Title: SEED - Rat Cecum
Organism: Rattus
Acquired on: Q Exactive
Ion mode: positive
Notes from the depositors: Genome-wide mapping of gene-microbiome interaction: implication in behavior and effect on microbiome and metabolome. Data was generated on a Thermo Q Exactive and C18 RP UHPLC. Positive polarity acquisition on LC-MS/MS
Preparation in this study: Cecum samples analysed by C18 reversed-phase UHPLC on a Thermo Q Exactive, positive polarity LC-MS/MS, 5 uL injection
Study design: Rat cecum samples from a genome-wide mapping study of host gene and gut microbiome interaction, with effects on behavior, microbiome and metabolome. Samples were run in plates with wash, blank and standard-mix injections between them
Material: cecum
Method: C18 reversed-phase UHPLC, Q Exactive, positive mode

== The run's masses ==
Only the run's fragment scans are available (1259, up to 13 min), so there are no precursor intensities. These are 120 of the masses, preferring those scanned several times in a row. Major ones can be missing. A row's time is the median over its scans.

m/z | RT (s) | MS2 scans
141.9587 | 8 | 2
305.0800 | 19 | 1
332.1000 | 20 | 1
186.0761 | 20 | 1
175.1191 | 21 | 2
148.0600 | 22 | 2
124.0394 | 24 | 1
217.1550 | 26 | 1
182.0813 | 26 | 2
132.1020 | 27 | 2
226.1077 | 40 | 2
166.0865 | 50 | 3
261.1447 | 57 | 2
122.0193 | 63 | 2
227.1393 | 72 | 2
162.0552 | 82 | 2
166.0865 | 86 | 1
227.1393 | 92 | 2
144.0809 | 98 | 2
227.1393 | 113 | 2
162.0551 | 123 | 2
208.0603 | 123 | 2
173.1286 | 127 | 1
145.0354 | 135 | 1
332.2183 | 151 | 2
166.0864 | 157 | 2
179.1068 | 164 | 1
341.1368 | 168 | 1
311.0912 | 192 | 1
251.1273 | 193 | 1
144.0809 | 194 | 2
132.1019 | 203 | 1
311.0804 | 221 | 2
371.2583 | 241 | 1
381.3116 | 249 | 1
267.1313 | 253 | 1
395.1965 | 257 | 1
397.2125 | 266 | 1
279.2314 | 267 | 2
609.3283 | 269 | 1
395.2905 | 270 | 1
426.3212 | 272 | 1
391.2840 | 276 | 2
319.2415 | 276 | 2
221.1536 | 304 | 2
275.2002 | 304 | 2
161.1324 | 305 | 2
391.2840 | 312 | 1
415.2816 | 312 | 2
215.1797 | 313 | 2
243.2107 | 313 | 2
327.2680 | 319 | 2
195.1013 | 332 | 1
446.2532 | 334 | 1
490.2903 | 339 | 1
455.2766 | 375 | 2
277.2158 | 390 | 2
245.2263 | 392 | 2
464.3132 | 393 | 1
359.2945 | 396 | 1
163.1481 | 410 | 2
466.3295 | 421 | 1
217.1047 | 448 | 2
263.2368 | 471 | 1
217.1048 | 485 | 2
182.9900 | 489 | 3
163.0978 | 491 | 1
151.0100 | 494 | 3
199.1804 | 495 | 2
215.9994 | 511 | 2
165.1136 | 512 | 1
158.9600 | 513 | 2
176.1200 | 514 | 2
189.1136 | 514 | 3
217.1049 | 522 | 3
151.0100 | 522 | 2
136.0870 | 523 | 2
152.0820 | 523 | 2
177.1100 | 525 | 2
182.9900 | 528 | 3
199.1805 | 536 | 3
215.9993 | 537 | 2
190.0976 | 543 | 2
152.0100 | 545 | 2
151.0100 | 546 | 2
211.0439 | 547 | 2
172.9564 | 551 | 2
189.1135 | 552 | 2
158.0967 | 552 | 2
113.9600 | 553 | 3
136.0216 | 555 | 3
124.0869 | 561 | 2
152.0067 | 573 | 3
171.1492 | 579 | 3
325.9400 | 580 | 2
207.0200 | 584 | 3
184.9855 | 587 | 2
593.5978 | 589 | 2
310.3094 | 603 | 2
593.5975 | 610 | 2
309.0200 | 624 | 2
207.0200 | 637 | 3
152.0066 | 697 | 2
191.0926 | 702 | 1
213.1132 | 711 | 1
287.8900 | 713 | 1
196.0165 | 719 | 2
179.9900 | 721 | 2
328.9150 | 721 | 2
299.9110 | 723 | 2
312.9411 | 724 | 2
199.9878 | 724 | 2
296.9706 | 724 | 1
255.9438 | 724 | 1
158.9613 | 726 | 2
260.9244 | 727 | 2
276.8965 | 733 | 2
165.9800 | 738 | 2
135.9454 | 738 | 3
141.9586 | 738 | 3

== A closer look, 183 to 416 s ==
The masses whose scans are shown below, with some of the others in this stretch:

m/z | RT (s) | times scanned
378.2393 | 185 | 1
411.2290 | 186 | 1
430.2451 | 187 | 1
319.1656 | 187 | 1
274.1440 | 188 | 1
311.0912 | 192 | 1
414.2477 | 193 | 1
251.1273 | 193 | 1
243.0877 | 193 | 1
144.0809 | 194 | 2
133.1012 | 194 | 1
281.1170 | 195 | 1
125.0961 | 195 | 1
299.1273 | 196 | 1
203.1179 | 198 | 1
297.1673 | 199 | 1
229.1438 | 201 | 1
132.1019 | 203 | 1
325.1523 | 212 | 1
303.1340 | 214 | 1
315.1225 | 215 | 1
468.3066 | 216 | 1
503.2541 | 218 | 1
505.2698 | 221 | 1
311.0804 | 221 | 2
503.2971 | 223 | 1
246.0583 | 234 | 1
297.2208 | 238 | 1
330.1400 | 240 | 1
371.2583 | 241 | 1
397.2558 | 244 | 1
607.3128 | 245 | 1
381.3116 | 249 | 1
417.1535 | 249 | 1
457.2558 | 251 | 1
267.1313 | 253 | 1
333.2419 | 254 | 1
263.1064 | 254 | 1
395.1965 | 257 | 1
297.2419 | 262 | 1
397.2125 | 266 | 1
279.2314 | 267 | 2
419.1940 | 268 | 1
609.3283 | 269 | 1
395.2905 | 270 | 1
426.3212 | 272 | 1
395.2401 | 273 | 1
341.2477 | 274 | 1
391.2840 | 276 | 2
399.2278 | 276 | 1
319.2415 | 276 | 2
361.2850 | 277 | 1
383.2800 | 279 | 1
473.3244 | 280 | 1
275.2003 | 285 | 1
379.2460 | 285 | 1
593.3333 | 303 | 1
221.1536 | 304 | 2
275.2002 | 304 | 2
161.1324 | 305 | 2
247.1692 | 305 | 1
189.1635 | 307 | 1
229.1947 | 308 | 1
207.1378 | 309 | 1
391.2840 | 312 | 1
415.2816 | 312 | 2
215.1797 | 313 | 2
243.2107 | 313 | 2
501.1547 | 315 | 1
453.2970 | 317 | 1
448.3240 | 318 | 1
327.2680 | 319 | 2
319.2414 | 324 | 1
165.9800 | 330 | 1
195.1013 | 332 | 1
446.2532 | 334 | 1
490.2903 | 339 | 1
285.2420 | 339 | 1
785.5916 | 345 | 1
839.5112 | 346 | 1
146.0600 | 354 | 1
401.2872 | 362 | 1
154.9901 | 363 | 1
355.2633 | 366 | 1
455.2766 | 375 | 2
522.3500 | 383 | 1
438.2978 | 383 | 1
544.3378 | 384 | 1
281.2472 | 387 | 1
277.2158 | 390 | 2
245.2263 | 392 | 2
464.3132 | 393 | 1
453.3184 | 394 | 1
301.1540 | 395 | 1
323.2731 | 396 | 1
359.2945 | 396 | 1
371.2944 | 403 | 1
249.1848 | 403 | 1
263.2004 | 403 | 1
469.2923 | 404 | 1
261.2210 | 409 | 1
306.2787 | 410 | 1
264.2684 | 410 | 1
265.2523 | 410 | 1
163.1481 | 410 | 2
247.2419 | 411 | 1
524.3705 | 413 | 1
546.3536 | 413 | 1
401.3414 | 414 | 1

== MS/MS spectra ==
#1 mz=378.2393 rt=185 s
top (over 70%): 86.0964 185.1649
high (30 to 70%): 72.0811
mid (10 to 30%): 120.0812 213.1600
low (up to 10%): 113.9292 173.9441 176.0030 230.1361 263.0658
Likely formula C20H31N3O4 ([M+H]+, ion C20H32N3O4+). (p = 0.97). Likely class: Polypeptides.
Possible structures for C20H31N3O4 [M+H]+ (probability): 0.44 Ile-Val-Phe, CCC(C)C(N)C(=O)NC(C(=O)NC(Cc1ccccc1)C(=O)O)C(C)C; 0.04 Leu-Val-Phe, CC(C)CC(N)C(=O)NC(C(=O)NC(Cc1ccccc1)C(=O)O)C(C)C; 0.03 Val-Ile-Phe, CCC(C)C(NC(=O)C(N)C(C)C)C(=O)NC(Cc1ccccc1)C(=O)O; 0.49 other
Peak assignments: m/z 213.1600 C11H21N2O2+; m/z 185.1649 C10H21N2O+; m/z 120.0812 C8H10N+; m/z 86.0964 C5H12N+; m/z 72.0811 C4H10N+

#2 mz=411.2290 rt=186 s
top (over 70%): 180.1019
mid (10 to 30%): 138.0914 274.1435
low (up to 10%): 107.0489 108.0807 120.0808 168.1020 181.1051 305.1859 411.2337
Likely formula C24H30N2O4 ([M+H]+, ion C24H31N2O4+). (p = 0.89).
Peak assignments: m/z 305.1859 C17H25N2O3+; m/z 274.1435 C16H20NO3+; m/z 180.1019 C10H14NO2+; m/z 168.1020 C9H14NO2+; m/z 138.0914 C8H12NO+; m/z 107.0489 C7H7O+

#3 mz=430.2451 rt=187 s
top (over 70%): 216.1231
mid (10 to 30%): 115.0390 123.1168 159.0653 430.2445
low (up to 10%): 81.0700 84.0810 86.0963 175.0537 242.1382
[M+H]+ of C21H35NO8, probably COC(=O)CCC(=O)OCCN1C(C)(C)CC(OC(=O)CCC(=O)OC)CC1(C)C. (p = 0.77). Likely class: Carboxylic acids and derivatives.
Possible structures for C21H35NO8 [M+H]+ (probability): 0.77 COC(=O)CCC(=O)OCCN1C(C)(C)CC(OC(=O)CCC(=O)OC)CC1(C)C; 0.23 other
Peak assignments: m/z 430.2445 C21H36NO8+ (precursor); m/z 242.1382 C12H20NO4+; m/z 216.1231 C10H18NO4+; m/z 159.0653 C7H11O4+ (*CCOC(=O)CCC(=O)OC); m/z 123.1168 C9H15+; m/z 115.0390 C5H7O3+ (*C(=O)CCC(=O)OC); m/z 86.0963 C5H12N+; m/z 84.0810 C5H10N+ tetrahydropyridinium (piperidine type); m/z 81.0700 C6H9+

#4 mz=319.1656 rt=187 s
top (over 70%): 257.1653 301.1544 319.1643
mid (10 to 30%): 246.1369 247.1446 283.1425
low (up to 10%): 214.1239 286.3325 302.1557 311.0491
Ion formula probably C17H23N2O4+. (p = 0.53).
Possible structures for C17H22N2O4 [M+H]+ (probability): 0.15 CCc1c(Cc2[nH]c(C(=O)O)c(C)c2CC)[nH]c(C(=O)O)c1C; 0.04 Cc1[nH]c(C(=O)O)c(C)c1CCCc1c(C)[nH]c(C(=O)O)c1C; 0.81 other
Peak assignments: m/z 319.1643 C17H23N2O4+ (precursor); m/z 301.1544 C17H21N2O3+; m/z 257.1653 C16H21N2O+; m/z 247.1446 C14H19N2O2+; m/z 246.1369 C14H18N2O2+•

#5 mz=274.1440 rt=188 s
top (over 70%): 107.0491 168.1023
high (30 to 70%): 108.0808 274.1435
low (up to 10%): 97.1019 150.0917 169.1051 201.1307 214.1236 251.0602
Likely formula C16H19NO3 ([M+H]+, ion C16H20NO3+). (p = 0.96).
Peak assignments: m/z 274.1435 C16H20NO3+ (precursor); m/z 214.1236 C14H16NO+; m/z 168.1023 C9H14NO2+; m/z 150.0917 C9H12NO+; m/z 108.0808 C7H10N+; m/z 107.0491 C7H7O+; m/z 97.1019 C7H13+

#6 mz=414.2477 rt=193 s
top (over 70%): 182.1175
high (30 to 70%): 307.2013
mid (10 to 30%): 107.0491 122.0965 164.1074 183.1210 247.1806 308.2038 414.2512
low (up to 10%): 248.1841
Fragments with one fitting formula: 164.1074 C10H14NO+, 122.0965 C8H12N+, 107.0491 C7H7O+.

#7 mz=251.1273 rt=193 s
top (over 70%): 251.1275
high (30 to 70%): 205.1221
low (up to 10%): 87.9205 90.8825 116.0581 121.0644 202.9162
Likely formula C14H18O4 ([M+H]+, ion C14H19O4+). (p = 0.95).
Possible structures for C14H18O4 [M+H]+ (probability): 0.48 Trolox, Cc1c(C)c2c(c(C)c1O)CCC(C)(C(=O)O)O2; 0.04 COc1cc2c(cc1OC)CC(C)(C(=O)O)CC2; 0.03 2-(2,4-dimethoxy-3-methylphenyl)-3-methylbut-2-enoic acid, COc1ccc(C(C(=O)O)=C(C)C)c(OC)c1C; 0.45 other
Peak assignments: m/z 251.1275 C14H19O4+ (precursor); m/z 205.1221 C13H17O2+; m/z 121.0644 C8H9O+

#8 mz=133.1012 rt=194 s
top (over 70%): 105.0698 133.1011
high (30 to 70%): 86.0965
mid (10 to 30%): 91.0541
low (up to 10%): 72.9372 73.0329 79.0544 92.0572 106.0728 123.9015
Mass differences fit C2H4 to 105.0698, C3H6 to 91.0541. Fragments with one fitting formula: 105.0698 C8H9+, 91.0541 C7H7+, 79.0544 C6H7+.

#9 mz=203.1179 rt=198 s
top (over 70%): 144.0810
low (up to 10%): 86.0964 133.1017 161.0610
Likely formula C12H14N2O ([M+H]+, ion C12H15N2O+). (p = 0.74). Likely class: Indoles and derivatives.
Peak assignments: m/z 144.0810 C10H10N+; m/z 133.1017 C10H13+

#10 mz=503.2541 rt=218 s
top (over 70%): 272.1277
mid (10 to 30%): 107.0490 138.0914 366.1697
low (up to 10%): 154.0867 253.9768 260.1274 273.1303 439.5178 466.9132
Ion formula probably C30H35N2O5+. (p = 0.64).
Peak assignments: m/z 366.1697 C22H24NO4+; m/z 272.1277 C16H18NO3+; m/z 260.1274 C15H18NO3+; m/z 154.0867 C8H12NO2+; m/z 138.0914 C8H12NO+; m/z 107.0490 C7H7O+

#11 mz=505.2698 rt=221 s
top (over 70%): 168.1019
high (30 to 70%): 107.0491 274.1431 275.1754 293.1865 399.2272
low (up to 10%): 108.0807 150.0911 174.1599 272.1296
Likely formula C30H36N2O5 ([M+H]+, ion C30H37N2O5+). (p = 0.75).
Peak assignments: m/z 399.2272 C23H31N2O4+; m/z 293.1865 C16H25N2O3+; m/z 275.1754 C16H23N2O2+; m/z 274.1431 C16H20NO3+; m/z 168.1019 C9H14NO2+; m/z 150.0911 C9H12NO+; m/z 108.0807 C7H10N+; m/z 107.0491 C7H7O+

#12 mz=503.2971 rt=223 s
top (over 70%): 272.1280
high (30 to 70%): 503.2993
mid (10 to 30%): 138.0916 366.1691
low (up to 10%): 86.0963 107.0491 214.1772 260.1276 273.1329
The ion is C27H44NaO7+. This scan alone may not settle the call.

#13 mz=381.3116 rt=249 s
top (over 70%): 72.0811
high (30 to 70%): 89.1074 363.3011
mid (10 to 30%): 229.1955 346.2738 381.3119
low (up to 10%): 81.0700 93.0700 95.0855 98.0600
Likely formula C22H40N2O3 ([M+H]+, ion C22H41N2O3+). (p = 0.81).
Possible structures for C22H40N2O3 [M+H]+ (probability): 0.11 CCCCCC(O)C=CC1CCC(=O)C1CCCCC(=O)NCCCCN (in silico); 0.89 other
Peak assignments: m/z 381.3119 C22H41N2O3+ (precursor); m/z 363.3011 C22H39N2O2+; m/z 346.2738 C22H36NO2+; m/z 98.0600 C5H8NO+; m/z 95.0855 C7H11+; m/z 93.0700 C7H9+; m/z 89.1074 C4H13N2+; m/z 81.0700 C6H9+; m/z 72.0811 C4H10N+

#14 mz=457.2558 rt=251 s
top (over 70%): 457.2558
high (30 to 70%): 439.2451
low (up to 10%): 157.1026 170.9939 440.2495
The ion is C25H38NaO6+. (p = 0.93).
Peak assignments: m/z 457.2558 C25H38NaO6+ (precursor); m/z 439.2451 C25H36NaO5+

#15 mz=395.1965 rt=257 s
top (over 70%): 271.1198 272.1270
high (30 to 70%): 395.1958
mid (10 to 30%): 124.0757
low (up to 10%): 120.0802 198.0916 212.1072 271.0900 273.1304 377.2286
Ion formula probably C23H27N2O4+. (p = 0.59).
Peak assignments: m/z 395.1958 C23H27N2O4+ (precursor); m/z 272.1270 C16H18NO3+; m/z 271.1198 C16H17NO3+•; m/z 212.1072 C14H14NO+; m/z 124.0757 C7H10NO+

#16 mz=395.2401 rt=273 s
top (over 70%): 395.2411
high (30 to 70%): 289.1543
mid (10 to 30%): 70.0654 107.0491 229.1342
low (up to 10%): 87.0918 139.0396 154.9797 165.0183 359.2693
Fragments with one fitting formula: 139.0396 C7H7O3+, 107.0491 C7H7O+, 87.0918 C4H11N2+, 70.0654 C4H8N+. Ranked ion formulas (unconfirmed): C18H31N6O4+, score 0.21.

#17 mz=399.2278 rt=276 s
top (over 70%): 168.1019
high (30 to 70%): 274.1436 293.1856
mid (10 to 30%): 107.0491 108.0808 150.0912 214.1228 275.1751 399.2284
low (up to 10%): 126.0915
Likely formula C23H30N2O4 ([M+H]+, ion C23H31N2O4+). (p = 0.84).
Peak assignments: m/z 399.2284 C23H31N2O4+ (precursor); m/z 293.1856 C16H25N2O3+; m/z 275.1751 C16H23N2O2+; m/z 274.1436 C16H20NO3+; m/z 214.1228 C14H16NO+; m/z 168.1019 C9H14NO2+; m/z 150.0912 C9H12NO+; m/z 126.0915 C7H12NO+; m/z 108.0808 C7H10N+; m/z 107.0491 C7H7O+

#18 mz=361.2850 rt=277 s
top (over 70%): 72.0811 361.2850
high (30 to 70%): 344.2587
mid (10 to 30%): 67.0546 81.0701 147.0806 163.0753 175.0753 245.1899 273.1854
The ion is C22H37N2O2+. (p = 0.99).
Peak assignments: m/z 361.2850 C22H37N2O2+ (precursor); m/z 344.2587 C22H34NO2+; m/z 273.1854 C18H25O2+; m/z 245.1899 C17H25O+; m/z 175.0753 C11H11O2+; m/z 163.0753 C10H11O2+; m/z 147.0806 C10H11O+; m/z 81.0701 C6H9+; m/z 72.0811 C4H10N+; m/z 67.0546 C5H7+

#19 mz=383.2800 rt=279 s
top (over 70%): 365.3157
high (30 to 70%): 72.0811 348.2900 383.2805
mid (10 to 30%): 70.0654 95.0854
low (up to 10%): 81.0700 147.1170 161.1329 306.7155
Fragments with one fitting formula: 161.1329 C12H17+, 147.1170 C11H15+, 95.0854 C7H11+, 81.0700 C6H9+, 72.0811 C4H10N+, 70.0654 C4H8N+.

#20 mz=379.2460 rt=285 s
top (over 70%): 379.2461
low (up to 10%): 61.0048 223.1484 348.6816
Ion formula probably C20H36NaO5+. (p = 0.51).
Possible structures for C20H36O5 [M+Na]+ (probability): 0.10 PGF1alpha (LMFA03010137), CCCCCC(O)C=CC1C(O)CC(O)C1CCCCCCC(=O)O; 0.90 other
Peak assignments: m/z 379.2461 C20H36NaO5+ (precursor); m/z 223.1484 C17H19+

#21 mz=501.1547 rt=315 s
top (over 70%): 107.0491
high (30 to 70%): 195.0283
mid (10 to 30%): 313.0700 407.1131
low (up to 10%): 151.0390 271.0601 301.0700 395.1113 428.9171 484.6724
Likely formula C29H24O8 ([M+H]+, ion C29H25O8+). (p = 0.93). Likely class: Diarylheptanoids.
Possible structures for C29H24O8 [M+H]+ (probability): 0.13 gericudranin D, O=C1c2c(O)c(Cc3ccc(O)cc3)c(O)c(Cc3ccc(O)cc3)c2OC(c2ccc(O)cc2)C1O; 0.87 other
Peak assignments: m/z 407.1131 C23H19O7+; m/z 395.1113 C22H19O7+; m/z 313.0700 C17H13O6+; m/z 301.0700 C16H13O6+; m/z 271.0601 C15H11O5+; m/z 195.0283 C9H7O5+; m/z 151.0390 C8H7O3+; m/z 107.0491 C7H7O+

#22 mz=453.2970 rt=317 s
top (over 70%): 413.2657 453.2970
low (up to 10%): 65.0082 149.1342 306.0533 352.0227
The ion is C27H42NaO4+. (p = 0.95). Likely class: Steroids and steroid derivatives. This ion alone may not settle the call.
Peak assignments: m/z 453.2970 C27H42NaO4+ (precursor); m/z 413.2657 C24H38NaO4+

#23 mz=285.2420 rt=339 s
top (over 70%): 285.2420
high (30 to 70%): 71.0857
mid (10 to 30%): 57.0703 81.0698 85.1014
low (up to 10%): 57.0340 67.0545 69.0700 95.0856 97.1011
The ion is C17H33O3+. (p = 1.00). Likely class: Glycerolipids.
Peak assignments: m/z 285.2420 C17H33O3+ (precursor); m/z 97.1011 C7H13+; m/z 95.0856 C7H11+; m/z 85.1014 C6H13+; m/z 81.0698 C6H9+; m/z 71.0857 C5H11+; m/z 69.0700 C5H9+; m/z 67.0545 C5H7+; m/z 57.0703 C4H9+; m/z 57.0340 C3H5O+

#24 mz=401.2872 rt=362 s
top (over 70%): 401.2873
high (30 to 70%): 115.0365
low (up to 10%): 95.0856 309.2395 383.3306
Ion formula probably C20H42NaO6+. (p = 0.68).
Peak assignments: m/z 401.2873 C20H42NaO6+ (precursor); m/z 309.2395 C17H34NaO3+; m/z 115.0365 C3H8NaO3+

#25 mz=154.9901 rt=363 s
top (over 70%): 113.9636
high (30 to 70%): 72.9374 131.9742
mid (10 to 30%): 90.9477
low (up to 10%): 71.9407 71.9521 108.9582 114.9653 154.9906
Reads as inorganic or metal-containing ion. (p = 0.80)

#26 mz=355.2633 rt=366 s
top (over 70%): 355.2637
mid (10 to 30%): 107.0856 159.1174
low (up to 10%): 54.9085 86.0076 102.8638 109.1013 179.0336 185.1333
Ion formula probably C24H35O2+. (p = 0.72).
Possible structures for C24H34O2 [M+H]+ (probability): 0.22 C=C1C(C)C23CC1(C)C(C)C(C)C2C12C=CC(C)C(C)(C(=O)O1)C2C3C; 0.08 C=C1CCCOC12CCC1C3CCC4=CC(=O)CCC4C3C(C)CC12C; 0.04 CC(=O)OCC1C2C=C(C(C)(C)C)C=CC2C2C=CC(C(C)(C)C)=CC21; 0.03 C#CC1CCC2C1(C)CC(O)C1C3(C)CCC(OCC)=CC3=CCC12C; 0.63 other
Peak assignments: m/z 355.2637 C24H35O2+ (precursor); m/z 185.1333 C14H17+; m/z 159.1174 C12H15+; m/z 109.1013 C8H13+; m/z 107.0856 C8H11+

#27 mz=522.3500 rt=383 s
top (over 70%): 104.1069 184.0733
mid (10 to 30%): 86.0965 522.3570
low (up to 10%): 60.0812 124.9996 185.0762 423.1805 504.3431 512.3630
Fragments with one fitting formula: 104.1069 C5H14NO+, 86.0965 C5H12N+, 60.0812 C3H10N+.

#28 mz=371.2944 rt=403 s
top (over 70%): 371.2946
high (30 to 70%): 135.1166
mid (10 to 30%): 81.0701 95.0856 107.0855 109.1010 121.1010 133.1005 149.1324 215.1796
The ion is C25H39O2+. (p = 1.00). Likely class: Steroids and steroid derivatives.
Possible structures for C25H42O4 [M+H-2H2O]+ (probability): 0.08 CC(CC(C)C1CCC2C3C(O)CC4CC(O)CCC4(C)C3CCC12C)C(=O)O; 0.05 Homochenodeoxycholic acid, CC(CCCC(=O)O)C1CCC2C3C(O)CC4CC(O)CCC4(C)C3CCC12C; 0.87 other
Peak assignments: m/z 371.2946 C25H39O2+ (precursor); m/z 215.1796 C16H23+; m/z 149.1324 C11H17+; m/z 135.1166 C10H15+; m/z 133.1005 C10H13+; m/z 121.1010 C9H13+; m/z 109.1010 C8H13+; m/z 107.0855 C8H11+; m/z 95.0856 C7H11+; m/z 81.0701 C6H9+

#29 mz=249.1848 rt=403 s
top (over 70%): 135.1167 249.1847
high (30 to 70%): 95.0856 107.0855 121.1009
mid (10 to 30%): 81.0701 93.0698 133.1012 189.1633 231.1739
The ion is C16H25O2+. (p = 1.00).
Peak assignments: m/z 249.1847 C16H25O2+ (precursor); m/z 231.1739 C16H23O+; m/z 189.1633 C14H21+; m/z 135.1167 C10H15+; m/z 133.1012 C10H13+; m/z 121.1009 C9H13+; m/z 107.0855 C8H11+; m/z 95.0856 C7H11+; m/z 93.0698 C7H9+; m/z 81.0701 C6H9+

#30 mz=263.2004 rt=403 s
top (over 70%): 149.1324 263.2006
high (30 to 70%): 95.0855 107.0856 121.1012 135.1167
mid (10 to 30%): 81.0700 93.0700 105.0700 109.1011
The ion is C17H27O2+. (p = 1.00).
Peak assignments: m/z 263.2006 C17H27O2+ (precursor); m/z 149.1324 C11H17+; m/z 135.1167 C10H15+; m/z 121.1012 C9H13+; m/z 109.1011 C8H13+; m/z 107.0856 C8H11+; m/z 105.0700 C8H9+; m/z 95.0855 C7H11+; m/z 93.0700 C7H9+; m/z 81.0700 C6H9+

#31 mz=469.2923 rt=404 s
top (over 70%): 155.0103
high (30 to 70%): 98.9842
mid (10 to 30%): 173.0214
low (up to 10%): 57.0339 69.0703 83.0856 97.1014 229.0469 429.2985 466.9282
[M+H]+ of LPG O-16:1, C22H45O8P. (p = 0.92).
Peak assignments: m/z 229.0469 C6H14O7P+; m/z 173.0214 C3H10O6P+; m/z 155.0103 C3H8O5P+; m/z 98.9842 H4O4P+; m/z 97.1014 C7H13+; m/z 83.0856 C6H11+

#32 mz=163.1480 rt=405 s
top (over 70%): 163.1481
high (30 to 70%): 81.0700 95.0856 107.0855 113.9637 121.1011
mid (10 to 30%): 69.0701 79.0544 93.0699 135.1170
The ion is C12H19+. (p = 0.99).
Peak assignments: m/z 163.1481 C12H19+ (precursor); m/z 135.1170 C10H15+; m/z 121.1011 C9H13+; m/z 107.0855 C8H11+; m/z 95.0856 C7H11+; m/z 93.0699 C7H9+; m/z 81.0700 C6H9+; m/z 79.0544 C6H7+; m/z 69.0701 C5H9+

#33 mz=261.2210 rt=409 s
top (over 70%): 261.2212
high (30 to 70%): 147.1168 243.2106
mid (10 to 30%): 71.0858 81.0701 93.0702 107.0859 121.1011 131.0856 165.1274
The ion is C18H29O+. (p = 1.00).
Peak assignments: m/z 261.2212 C18H29O+ (precursor); m/z 243.2106 C18H27+; m/z 165.1274 C11H17O+; m/z 147.1168 C11H15+; m/z 131.0856 C10H11+; m/z 121.1011 C9H13+; m/z 107.0859 C8H11+; m/z 93.0702 C7H9+; m/z 81.0701 C6H9+; m/z 71.0858 C5H11+

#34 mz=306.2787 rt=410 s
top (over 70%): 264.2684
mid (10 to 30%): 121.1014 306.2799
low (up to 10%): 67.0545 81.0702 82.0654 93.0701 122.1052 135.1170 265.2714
Ion formula probably C20H36NO+. (p = 0.74).
Peak assignments: m/z 306.2799 C20H36NO+ (precursor); m/z 264.2684 C18H34N+; m/z 121.1014 C9H13+

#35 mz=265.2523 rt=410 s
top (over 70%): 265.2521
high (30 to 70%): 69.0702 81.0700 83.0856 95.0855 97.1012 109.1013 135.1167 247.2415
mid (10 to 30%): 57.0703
C18H34O2, seen as [M+H-H2O]+: FA 18:1. Class: fatty acid.
Peak assignments: m/z 265.2521 C18H33O+ (precursor); m/z 247.2415 C18H31+; m/z 135.1167 C10H15+; m/z 109.1013 C8H13+; m/z 97.1012 C7H13+; m/z 95.0855 C7H11+; m/z 83.0856 C6H11+; m/z 81.0700 C6H9+; m/z 69.0702 C5H9+; m/z 57.0703 C4H9+

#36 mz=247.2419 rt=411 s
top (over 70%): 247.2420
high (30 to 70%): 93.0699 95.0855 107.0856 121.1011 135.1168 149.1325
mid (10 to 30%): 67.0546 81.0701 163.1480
Comes out with scan 35, and together they fit one molecule, C18H34O2, as [M+H-H2O]+ there and [M+H-2H2O]+ here. The ion is then C18H31+.
Peak assignments: m/z 247.2420 C18H31+ (precursor); m/z 163.1480 C12H19+; m/z 149.1325 C11H17+; m/z 135.1168 C10H15+; m/z 121.1011 C9H13+; m/z 107.0856 C8H11+; m/z 95.0855 C7H11+; m/z 93.0699 C7H9+; m/z 81.0701 C6H9+; m/z 67.0546 C5H7+

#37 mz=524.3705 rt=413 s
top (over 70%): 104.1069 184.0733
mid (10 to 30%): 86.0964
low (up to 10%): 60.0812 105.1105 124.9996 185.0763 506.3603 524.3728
[M+H]+ of LPC 18:0, C26H54NO7P (rule-based lipid annotation). The spectrum gives chain length, not branching or attachment site.
Peak assignments: m/z 524.3728 C26H55NO7P+ (precursor); m/z 506.3603 C26H53NO6P+; m/z 184.0733 C5H15NO4P+; m/z 124.9996 C2H6O4P+; m/z 104.1069 C5H14NO+; m/z 86.0964 C5H12N+; m/z 60.0812 C3H10N+

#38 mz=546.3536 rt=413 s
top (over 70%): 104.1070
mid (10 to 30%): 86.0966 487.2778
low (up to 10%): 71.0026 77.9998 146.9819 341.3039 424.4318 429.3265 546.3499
Comes out with scan 37, and together they fit one molecule, C26H54NO7P, as [M+H]+ there and [M+Na]+ here. [M+Na]+ of LPC 18:0, C26H54NO7P; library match, given at the level the spectrum supports. Compound class: lysophosphatidylcholine.
Peak assignments: m/z 546.3499 C26H54NNaO7P+ (precursor); m/z 487.2778 C23H45NaO7P+; m/z 341.3039 C21H41O3+; m/z 146.9819 C2H5NaO4P+; m/z 104.1070 C5H14NO+; m/z 86.0966 C5H12N+

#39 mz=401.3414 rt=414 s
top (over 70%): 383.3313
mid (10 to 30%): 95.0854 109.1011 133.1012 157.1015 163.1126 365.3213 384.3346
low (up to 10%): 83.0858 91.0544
The ion is C27H45O2+. (p = 1.00). Likely class: Steroids and steroid derivatives.
Peak assignments: m/z 383.3313 C27H43O+; m/z 365.3213 C27H41+; m/z 163.1126 C11H15O+; m/z 157.1015 C12H13+; m/z 133.1012 C10H13+; m/z 109.1011 C8H13+; m/z 95.0854 C7H11+; m/z 91.0544 C7H7+; m/z 83.0858 C6H11+

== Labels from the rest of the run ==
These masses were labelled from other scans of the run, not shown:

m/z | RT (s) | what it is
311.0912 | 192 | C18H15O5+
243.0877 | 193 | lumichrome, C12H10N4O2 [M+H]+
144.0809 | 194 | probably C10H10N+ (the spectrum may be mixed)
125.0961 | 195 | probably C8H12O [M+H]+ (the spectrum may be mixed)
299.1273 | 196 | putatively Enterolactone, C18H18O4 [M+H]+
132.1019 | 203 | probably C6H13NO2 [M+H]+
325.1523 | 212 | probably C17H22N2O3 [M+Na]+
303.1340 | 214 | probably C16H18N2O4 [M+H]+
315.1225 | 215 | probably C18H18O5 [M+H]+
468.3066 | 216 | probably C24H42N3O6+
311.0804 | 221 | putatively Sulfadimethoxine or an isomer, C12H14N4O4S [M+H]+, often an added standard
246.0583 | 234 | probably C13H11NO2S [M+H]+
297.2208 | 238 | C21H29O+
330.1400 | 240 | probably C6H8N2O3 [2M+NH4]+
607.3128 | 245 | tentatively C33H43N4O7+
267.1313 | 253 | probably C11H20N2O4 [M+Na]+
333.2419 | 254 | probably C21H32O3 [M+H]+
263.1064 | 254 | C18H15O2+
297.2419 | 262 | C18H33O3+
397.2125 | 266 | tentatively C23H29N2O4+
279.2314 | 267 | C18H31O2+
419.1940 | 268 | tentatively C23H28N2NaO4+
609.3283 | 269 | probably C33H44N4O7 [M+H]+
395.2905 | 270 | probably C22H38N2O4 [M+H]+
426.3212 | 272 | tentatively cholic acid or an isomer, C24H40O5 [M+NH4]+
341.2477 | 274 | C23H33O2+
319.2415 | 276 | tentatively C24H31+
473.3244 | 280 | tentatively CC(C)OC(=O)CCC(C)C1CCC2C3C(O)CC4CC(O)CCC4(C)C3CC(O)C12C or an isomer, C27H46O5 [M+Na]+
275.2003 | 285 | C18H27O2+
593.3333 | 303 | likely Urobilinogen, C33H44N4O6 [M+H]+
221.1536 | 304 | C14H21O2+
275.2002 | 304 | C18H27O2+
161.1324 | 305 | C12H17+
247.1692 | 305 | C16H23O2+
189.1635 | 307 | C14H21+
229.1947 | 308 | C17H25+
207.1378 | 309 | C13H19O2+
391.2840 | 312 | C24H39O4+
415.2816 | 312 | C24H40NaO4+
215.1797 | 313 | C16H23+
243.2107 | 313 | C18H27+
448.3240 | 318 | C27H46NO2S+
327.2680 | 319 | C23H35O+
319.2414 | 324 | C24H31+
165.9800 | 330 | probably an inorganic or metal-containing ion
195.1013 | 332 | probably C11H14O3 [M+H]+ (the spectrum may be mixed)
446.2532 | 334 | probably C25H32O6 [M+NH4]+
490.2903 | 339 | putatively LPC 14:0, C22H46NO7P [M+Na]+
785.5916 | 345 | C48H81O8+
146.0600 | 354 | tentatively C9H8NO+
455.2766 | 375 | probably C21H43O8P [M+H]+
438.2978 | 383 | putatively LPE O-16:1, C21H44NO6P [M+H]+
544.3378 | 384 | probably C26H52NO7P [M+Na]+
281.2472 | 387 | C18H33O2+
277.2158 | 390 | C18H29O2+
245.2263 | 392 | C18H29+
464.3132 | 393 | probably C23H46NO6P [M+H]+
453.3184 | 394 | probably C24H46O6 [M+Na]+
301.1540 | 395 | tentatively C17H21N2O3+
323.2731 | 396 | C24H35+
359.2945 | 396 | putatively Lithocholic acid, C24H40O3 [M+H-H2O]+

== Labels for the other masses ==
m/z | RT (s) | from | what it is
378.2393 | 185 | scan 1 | probably C20H31N3O4 [M+H]+
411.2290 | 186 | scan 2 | probably C24H30N2O4 [M+H]+
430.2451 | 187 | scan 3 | likely COC(=O)CCC(=O)OCCN1C(C)(C)CC(OC(=O)CCC(=O)OC)CC1(C)C, C21H35NO8 [M+H]+, usually a lab contaminant
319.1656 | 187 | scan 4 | tentatively C17H23N2O4+
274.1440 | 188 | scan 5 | probably C16H19NO3 [M+H]+
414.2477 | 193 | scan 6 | unknown
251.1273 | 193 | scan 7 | probably C14H18O4 [M+H]+
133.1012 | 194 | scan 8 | unknown
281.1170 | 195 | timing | probably [M+H-H2O]+ of the molecule that gives 299.1273 (putatively Enterolactone)
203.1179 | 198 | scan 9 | probably C12H14N2O [M+H]+
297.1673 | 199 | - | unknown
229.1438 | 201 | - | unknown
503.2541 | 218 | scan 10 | tentatively C30H35N2O5+
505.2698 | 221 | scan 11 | probably C30H36N2O5 [M+H]+
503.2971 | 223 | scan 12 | probably C27H44NaO7+
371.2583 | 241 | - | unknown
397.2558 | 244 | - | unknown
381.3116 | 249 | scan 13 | probably C22H40N2O3 [M+H]+
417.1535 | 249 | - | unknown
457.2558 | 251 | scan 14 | C25H38NaO6+
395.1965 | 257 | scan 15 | tentatively C23H27N2O4+
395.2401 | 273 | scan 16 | unknown
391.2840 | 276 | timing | probably [M+H-H2O]+ of the molecule that gives 426.3212 (tentatively cholic acid or an isomer)
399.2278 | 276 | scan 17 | probably C23H30N2O4 [M+H]+
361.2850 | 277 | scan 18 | C22H37N2O2+
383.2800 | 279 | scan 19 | unknown
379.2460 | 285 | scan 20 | tentatively C20H36NaO5+
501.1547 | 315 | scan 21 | probably C29H24O8 [M+H]+
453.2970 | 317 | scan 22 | probably C27H42NaO4+
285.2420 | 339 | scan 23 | C17H33O3+
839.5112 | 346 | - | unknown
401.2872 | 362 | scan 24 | tentatively C20H42NaO6+
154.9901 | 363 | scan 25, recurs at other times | probably an inorganic or metal-containing ion (perhaps background, or a peak's tail)
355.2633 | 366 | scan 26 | tentatively C24H35O2+
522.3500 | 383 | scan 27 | unknown
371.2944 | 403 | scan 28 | C25H39O2+
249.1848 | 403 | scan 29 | C16H25O2+
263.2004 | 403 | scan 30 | C17H27O2+
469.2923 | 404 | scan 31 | LPG O-16:1, C22H45O8P [M+H]+
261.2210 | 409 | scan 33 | C18H29O+
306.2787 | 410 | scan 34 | tentatively C20H36NO+
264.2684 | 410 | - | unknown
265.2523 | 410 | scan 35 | putatively FA 18:1, C18H34O2 [M+H-H2O]+
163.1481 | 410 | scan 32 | C12H19+
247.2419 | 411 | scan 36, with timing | probably [M+H-2H2O]+ of the molecule that gives 265.2523 (putatively FA 18:1)
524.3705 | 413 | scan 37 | LPC 18:0, C26H54NO7P [M+H]+
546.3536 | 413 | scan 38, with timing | probably [M+Na]+ of the molecule that gives 524.3705 (LPC 18:0)
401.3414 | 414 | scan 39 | C27H45O2+

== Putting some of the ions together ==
- At 196 s, 2 masses probably come from one molecule, putatively Enterolactone (C18H18O4): 299.1273 [M+H]+ and 281.1170 [M+H-H2O]+.
- At 272 s, 2 masses probably come from one molecule, tentatively cholic acid or an isomer (C24H40O5): 426.3212 [M+NH4]+ and 391.2840 [M+H-H2O]+.
- At 410 s, 2 masses probably come from one molecule, putatively FA 18:1 (C18H34O2): 265.2523 [M+H-H2O]+ and 247.2419 [M+H-2H2O]+.
- At 413 s, 2 masses probably come from one molecule, LPC 18:0 (C26H54NO7P): 524.3705 [M+H]+ and 546.3536 [M+Na]+.